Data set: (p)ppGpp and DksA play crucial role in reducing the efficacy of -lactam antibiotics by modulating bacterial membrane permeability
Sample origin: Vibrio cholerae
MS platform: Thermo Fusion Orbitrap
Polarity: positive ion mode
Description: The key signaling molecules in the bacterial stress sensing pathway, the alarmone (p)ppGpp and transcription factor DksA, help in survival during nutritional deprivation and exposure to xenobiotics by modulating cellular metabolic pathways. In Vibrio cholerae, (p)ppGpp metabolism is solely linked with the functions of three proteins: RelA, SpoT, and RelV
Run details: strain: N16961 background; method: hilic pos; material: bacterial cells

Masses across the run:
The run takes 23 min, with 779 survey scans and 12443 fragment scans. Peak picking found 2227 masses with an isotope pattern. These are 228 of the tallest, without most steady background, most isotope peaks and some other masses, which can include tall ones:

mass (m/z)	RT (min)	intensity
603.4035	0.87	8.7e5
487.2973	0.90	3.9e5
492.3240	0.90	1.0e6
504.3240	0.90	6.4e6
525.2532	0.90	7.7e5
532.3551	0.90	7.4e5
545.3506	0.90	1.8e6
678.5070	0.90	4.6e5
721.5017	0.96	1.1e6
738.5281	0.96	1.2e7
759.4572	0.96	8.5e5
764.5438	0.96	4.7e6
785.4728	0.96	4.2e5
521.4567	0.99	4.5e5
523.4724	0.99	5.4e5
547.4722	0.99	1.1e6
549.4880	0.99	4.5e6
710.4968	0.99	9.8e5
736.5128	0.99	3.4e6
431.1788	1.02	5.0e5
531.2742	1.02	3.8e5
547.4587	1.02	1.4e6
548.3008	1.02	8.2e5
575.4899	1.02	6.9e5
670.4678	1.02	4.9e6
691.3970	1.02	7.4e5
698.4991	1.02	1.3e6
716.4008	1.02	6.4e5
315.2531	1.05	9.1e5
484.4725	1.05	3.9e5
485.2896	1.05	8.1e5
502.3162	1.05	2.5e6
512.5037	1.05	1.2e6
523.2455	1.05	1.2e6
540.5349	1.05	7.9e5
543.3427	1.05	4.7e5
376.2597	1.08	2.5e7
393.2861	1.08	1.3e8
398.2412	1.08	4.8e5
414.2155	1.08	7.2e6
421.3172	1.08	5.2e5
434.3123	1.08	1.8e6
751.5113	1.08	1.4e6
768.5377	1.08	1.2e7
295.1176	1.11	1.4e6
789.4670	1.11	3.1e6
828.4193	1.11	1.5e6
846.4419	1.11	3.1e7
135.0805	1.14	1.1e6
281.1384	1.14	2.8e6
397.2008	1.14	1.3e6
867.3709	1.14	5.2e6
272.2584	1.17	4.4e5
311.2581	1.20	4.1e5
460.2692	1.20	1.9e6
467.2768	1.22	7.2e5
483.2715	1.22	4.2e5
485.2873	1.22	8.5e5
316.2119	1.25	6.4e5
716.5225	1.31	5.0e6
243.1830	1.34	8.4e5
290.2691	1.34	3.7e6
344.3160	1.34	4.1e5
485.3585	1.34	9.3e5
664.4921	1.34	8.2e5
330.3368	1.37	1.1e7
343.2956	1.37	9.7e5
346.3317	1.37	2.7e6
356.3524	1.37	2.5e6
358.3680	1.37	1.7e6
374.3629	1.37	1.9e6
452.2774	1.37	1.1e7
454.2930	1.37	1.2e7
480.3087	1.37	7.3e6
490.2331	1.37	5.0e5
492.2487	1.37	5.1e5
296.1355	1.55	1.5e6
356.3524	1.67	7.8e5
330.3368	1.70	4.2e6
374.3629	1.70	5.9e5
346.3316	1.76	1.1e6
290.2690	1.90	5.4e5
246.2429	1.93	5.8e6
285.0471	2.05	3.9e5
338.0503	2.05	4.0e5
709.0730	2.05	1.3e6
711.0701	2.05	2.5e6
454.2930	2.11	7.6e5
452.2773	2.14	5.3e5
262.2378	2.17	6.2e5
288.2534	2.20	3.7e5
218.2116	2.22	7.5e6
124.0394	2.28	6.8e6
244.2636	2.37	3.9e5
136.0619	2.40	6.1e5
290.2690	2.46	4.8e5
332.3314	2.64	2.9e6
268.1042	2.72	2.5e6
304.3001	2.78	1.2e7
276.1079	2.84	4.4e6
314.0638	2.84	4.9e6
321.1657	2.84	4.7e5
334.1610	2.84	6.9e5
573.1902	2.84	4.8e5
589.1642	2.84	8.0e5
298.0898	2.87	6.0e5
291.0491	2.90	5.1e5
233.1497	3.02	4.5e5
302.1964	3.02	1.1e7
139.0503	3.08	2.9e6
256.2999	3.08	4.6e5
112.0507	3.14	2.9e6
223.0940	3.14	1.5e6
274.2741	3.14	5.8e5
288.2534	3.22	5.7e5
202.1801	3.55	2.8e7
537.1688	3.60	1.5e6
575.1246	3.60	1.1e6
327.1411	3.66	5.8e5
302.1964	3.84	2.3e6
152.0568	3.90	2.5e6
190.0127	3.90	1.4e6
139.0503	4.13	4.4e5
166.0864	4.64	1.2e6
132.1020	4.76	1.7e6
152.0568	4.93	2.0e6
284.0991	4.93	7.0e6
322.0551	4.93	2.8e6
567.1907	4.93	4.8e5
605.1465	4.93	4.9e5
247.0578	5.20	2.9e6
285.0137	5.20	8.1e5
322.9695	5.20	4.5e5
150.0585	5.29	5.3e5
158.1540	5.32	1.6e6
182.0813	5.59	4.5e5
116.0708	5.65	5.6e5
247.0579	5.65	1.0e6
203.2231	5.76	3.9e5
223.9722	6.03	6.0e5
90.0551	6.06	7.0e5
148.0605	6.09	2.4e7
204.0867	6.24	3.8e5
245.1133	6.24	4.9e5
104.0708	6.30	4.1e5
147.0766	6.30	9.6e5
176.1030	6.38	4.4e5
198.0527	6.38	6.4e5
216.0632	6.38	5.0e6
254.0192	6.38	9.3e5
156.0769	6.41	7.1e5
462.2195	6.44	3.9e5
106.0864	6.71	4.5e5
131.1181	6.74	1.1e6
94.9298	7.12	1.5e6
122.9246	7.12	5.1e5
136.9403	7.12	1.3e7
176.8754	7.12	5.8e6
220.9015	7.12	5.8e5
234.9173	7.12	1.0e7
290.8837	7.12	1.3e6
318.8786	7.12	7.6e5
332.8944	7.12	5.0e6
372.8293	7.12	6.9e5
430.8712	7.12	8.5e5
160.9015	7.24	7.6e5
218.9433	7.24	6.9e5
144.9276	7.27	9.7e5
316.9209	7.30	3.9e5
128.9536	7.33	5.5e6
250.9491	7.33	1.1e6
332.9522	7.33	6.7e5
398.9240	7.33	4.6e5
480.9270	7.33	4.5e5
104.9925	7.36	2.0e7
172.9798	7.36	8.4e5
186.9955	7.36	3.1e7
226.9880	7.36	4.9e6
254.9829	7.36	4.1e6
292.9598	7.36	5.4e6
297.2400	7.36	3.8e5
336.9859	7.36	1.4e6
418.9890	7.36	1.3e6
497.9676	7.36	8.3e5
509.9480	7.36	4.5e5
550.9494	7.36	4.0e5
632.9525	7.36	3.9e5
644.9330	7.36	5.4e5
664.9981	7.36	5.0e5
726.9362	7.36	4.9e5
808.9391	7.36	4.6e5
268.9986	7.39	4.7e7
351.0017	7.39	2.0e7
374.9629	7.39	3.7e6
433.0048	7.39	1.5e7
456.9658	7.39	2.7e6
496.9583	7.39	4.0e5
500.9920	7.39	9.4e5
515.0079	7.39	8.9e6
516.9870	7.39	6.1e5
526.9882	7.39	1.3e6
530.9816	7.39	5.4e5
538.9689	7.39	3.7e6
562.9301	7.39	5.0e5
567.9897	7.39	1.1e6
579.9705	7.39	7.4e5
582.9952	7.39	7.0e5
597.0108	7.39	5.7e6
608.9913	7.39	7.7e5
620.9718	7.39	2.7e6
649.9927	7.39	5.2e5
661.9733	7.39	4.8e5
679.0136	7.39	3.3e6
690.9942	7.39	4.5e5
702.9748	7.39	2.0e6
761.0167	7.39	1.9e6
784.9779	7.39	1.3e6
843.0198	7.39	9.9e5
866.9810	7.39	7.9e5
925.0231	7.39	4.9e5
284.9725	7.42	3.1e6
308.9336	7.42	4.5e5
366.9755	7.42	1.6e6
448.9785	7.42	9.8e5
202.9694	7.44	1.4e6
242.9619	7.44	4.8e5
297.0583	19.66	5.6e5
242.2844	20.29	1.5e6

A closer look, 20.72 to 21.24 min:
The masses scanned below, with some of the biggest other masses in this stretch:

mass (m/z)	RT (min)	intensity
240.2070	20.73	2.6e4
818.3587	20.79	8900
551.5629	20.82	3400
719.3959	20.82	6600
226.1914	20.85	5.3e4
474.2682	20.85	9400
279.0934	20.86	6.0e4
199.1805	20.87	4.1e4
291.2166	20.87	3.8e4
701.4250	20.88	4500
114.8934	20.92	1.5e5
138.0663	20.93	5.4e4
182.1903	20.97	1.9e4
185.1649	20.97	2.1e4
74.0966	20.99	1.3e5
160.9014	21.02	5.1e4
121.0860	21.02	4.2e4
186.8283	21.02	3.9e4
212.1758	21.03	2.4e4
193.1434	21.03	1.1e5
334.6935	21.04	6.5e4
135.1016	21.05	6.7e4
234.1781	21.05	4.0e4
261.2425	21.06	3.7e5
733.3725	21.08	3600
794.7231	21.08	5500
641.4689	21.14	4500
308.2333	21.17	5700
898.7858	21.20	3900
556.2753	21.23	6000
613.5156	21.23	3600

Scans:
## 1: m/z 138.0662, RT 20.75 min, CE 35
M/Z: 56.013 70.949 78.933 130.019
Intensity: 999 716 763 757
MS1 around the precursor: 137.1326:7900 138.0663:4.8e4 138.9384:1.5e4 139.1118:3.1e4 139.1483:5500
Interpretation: C6H8N3O+; most likely C6H7N3O as [M+H]+. No structure assigned. Some main peaks are unassigned, so the spectrum may be mixed.

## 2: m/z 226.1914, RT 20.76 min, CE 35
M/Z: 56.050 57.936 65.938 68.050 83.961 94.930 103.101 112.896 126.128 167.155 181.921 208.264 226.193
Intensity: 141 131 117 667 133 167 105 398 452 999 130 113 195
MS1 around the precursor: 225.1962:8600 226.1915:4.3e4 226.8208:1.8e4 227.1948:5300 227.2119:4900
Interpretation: Candidate ion formulas, none certain: C12H24N3O+, score 0.55. The first would be C12H23N3O as [M+H]+. If C12H24N3O+: assigned ions: 167.155 C10H19N2+, 126.128 C8H16N+, 68.050 C4H6N+, 56.050 C3H6N+.

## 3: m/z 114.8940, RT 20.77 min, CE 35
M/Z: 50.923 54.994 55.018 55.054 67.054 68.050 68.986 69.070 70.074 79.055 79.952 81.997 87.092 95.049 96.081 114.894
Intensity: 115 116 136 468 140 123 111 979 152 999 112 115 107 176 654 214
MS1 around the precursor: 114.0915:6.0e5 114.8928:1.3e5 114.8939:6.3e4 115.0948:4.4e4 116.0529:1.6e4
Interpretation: No confident match or formula.

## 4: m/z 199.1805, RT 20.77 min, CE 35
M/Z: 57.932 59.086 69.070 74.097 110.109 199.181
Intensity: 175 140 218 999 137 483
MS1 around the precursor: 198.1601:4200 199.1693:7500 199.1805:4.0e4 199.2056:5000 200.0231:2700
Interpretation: Best ion formula, uncertain: C11H23N2O+. Class: Carboxylic acids and derivatives.
Peak assignments: 59.086 = C4H11+ (C7H12N2O lost); 69.070 = C5H9+ (C6H14N2O lost); 74.097 = C4H12N+ (C7H11NO lost); 199.181 = C11H23N2O+ precursor

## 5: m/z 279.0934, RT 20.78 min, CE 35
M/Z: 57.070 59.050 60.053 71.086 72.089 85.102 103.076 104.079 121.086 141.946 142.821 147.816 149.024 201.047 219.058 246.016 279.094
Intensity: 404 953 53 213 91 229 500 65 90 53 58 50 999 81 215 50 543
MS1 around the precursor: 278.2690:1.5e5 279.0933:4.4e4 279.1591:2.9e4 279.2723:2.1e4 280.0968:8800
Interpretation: Best ion formula, uncertain: C18H16OP+. The spectrum may be mixed.

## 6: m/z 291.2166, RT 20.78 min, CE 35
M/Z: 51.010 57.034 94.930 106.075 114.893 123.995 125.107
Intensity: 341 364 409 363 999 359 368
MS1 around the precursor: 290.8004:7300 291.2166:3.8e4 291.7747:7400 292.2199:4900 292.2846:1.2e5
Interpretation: Best ion formula, uncertain: C15H31O5+. This scan alone may not settle the call. Some main peaks are unassigned, so the spectrum may be mixed.

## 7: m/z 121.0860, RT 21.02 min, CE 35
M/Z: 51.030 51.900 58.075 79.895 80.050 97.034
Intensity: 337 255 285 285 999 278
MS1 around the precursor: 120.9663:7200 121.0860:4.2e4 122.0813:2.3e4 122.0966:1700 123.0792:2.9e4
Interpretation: Best ion formula, uncertain: C5H13O3+. Some main peaks are unassigned, so the spectrum may be mixed.

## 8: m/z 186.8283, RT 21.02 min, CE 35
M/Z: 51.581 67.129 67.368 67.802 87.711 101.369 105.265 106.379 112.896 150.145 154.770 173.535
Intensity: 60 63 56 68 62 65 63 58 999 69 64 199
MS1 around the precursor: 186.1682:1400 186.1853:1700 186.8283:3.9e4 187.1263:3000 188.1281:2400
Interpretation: Likely inorganic or metal-containing ion. This scan alone may not settle the call.

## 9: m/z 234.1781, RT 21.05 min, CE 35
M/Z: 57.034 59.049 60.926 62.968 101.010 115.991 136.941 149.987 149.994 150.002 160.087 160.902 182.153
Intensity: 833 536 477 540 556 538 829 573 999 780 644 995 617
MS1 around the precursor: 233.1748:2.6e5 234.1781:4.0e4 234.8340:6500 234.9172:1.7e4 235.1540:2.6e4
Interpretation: Best ion formula, uncertain: C12H25O4+. What was isolated is the M+1 isotope of that ion.

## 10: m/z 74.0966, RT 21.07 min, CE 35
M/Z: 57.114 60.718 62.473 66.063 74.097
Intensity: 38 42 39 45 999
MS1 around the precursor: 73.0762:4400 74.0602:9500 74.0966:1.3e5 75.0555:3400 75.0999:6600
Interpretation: Best ion formula, uncertain: C4H12N+. This scan alone may not settle the call.

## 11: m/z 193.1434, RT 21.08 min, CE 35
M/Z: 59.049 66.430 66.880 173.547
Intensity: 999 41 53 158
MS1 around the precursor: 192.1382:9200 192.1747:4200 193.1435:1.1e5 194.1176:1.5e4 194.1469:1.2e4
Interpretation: C9H21O4+; most likely C9H20O4 as [M+H]+. No structure assigned. Class: Organooxygen compounds. This scan alone may not settle the call.
Structure candidates for C9H20O4 [M+H]+, most likely first: 2-[2-(2-hydroxypropoxy)propoxy]propan-1-ol, CC(O)COC(C)COC(C)CO 0.13; 3-[3-(3-hydroxypropoxy)propoxy]propan-1-ol, OCCCOCCCOCCCO 0.09; 1-[2-(2-hydroxypropoxy)propoxy]propan-2-ol, CC(O)COCC(C)OCC(C)O 0.03; something else 0.75
Peak assignments: 59.049 = C3H7O+ (C6H14O3 lost)

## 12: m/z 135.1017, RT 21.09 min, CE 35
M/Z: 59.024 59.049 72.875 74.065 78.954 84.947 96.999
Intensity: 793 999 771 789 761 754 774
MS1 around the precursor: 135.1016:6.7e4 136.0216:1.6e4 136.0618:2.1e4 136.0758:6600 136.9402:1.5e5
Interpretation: C6H15O3+; most likely C6H14O3 as [M+H]+. No structure assigned. Some main peaks are unassigned, so the spectrum may be mixed.

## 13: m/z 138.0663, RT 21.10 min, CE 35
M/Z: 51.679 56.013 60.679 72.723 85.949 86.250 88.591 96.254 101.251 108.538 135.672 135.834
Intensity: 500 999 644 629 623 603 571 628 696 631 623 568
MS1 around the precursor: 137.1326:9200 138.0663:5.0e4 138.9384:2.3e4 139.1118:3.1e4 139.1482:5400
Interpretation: Ion formula C6H8N3O+; adduct and structure open. Some main peaks are unassigned, so the spectrum may be mixed.

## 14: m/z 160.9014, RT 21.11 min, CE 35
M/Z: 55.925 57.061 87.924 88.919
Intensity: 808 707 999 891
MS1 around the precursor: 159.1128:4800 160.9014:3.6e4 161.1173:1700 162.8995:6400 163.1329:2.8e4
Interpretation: Likely inorganic or metal-containing ion.

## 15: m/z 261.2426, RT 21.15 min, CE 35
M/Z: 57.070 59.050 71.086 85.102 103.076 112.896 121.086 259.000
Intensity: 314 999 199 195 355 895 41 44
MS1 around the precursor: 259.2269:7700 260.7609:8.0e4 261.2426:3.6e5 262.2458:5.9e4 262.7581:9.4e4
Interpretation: C15H33O3+; most likely C15H32O3 as [M+H]+. No structure assigned. Class: Organooxygen compounds.
Structure candidates for C15H32O3 [M+H]+, most likely first: 1-[2-(2-methoxyethoxy)ethoxy]decane, CCCCCCCCCCOCCOCCOC 0.45; something else 0.55
Peak assignments: 57.070 = C4H9+; 59.050 = C3H7O+; 71.086 = C5H11+ (C10H22O3 lost); 85.102 = C6H13+ (C9H20O3 lost); 103.076 = C5H11O2+ (C10H22O lost); 121.086 = C5H13O3+ (C10H20 lost)

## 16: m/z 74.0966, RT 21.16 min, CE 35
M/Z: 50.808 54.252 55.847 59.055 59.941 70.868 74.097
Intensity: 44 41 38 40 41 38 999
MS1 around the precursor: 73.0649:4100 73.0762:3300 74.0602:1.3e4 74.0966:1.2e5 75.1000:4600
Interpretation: Best ion formula, uncertain: C4H12N+. This scan alone may not settle the call.

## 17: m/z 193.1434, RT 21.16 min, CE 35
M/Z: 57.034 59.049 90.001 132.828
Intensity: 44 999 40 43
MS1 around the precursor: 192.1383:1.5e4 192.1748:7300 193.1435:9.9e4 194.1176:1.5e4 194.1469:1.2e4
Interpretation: C9H21O4+; most likely C9H20O4 as [M+H]+. No structure assigned. Class: Organooxygen compounds.
Structure candidates for C9H20O4 [M+H]+, most likely first: 2-[2-(2-hydroxypropoxy)propoxy]propan-1-ol, CC(O)COC(C)COC(C)CO 0.15; 3-[3-(3-hydroxypropoxy)propoxy]propan-1-ol, OCCCOCCCOCCCO 0.07; something else 0.78
Peak assignments: 57.034 = C3H5O+; 59.049 = C3H7O+ (C6H14O3 lost)

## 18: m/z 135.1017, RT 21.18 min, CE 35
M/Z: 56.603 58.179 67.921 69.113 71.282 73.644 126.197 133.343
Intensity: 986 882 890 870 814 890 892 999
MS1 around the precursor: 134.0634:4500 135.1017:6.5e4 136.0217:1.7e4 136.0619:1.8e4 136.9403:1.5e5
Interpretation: Best ion formula, uncertain: C6H15O3+. This scan alone may not settle the call. Some main peaks are unassigned, so the spectrum may be mixed.

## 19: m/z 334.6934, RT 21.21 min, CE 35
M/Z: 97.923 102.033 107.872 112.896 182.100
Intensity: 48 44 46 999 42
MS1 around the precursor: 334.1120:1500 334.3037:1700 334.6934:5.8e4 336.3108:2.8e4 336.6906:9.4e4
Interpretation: Likely inorganic or metal-containing ion. This scan alone may not settle the call.

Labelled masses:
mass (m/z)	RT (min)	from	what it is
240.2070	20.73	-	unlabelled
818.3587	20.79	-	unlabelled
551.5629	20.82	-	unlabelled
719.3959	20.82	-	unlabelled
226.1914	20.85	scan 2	unlabelled
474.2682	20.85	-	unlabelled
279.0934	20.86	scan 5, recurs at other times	tentatively C18H16OP+ (the spectrum may be mixed) (perhaps background, or a peak's tail)
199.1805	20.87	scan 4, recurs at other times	tentatively C11H23N2O+ (perhaps background, or a peak's tail)
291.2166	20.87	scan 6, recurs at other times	tentatively C15H31O5+ (the spectrum may be mixed) (perhaps background, or a peak's tail)
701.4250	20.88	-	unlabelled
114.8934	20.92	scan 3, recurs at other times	unlabelled (perhaps background, or a peak's tail)
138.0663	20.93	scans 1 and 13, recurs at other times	probably C6H7N3O [M+H]+ (the spectrum may be mixed) (perhaps background, or a peak's tail)
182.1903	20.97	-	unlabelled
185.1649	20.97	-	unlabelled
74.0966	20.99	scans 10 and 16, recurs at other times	tentatively C4H12N+ (perhaps background, or a peak's tail)
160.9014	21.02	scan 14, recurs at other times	probably an inorganic or metal-containing ion (perhaps background, or a peak's tail)
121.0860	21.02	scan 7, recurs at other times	tentatively C5H13O3+ (the spectrum may be mixed) (perhaps background, or a peak's tail)
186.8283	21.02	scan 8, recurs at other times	probably an inorganic or metal-containing ion (perhaps background, or a peak's tail)
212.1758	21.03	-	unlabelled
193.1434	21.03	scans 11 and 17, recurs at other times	probably C9H20O4 [M+H]+ (perhaps background, or a peak's tail)
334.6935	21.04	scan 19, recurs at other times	probably an inorganic or metal-containing ion (perhaps background, or a peak's tail)
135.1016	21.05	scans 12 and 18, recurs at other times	probably C6H14O3 [M+H]+ (the spectrum may be mixed) (perhaps background, or a peak's tail)
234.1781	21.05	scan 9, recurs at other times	perhaps an isotope peak of C12H25O4+ (perhaps background, or a peak's tail)
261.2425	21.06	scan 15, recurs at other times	probably C15H32O3 [M+H]+ (perhaps background, or a peak's tail)
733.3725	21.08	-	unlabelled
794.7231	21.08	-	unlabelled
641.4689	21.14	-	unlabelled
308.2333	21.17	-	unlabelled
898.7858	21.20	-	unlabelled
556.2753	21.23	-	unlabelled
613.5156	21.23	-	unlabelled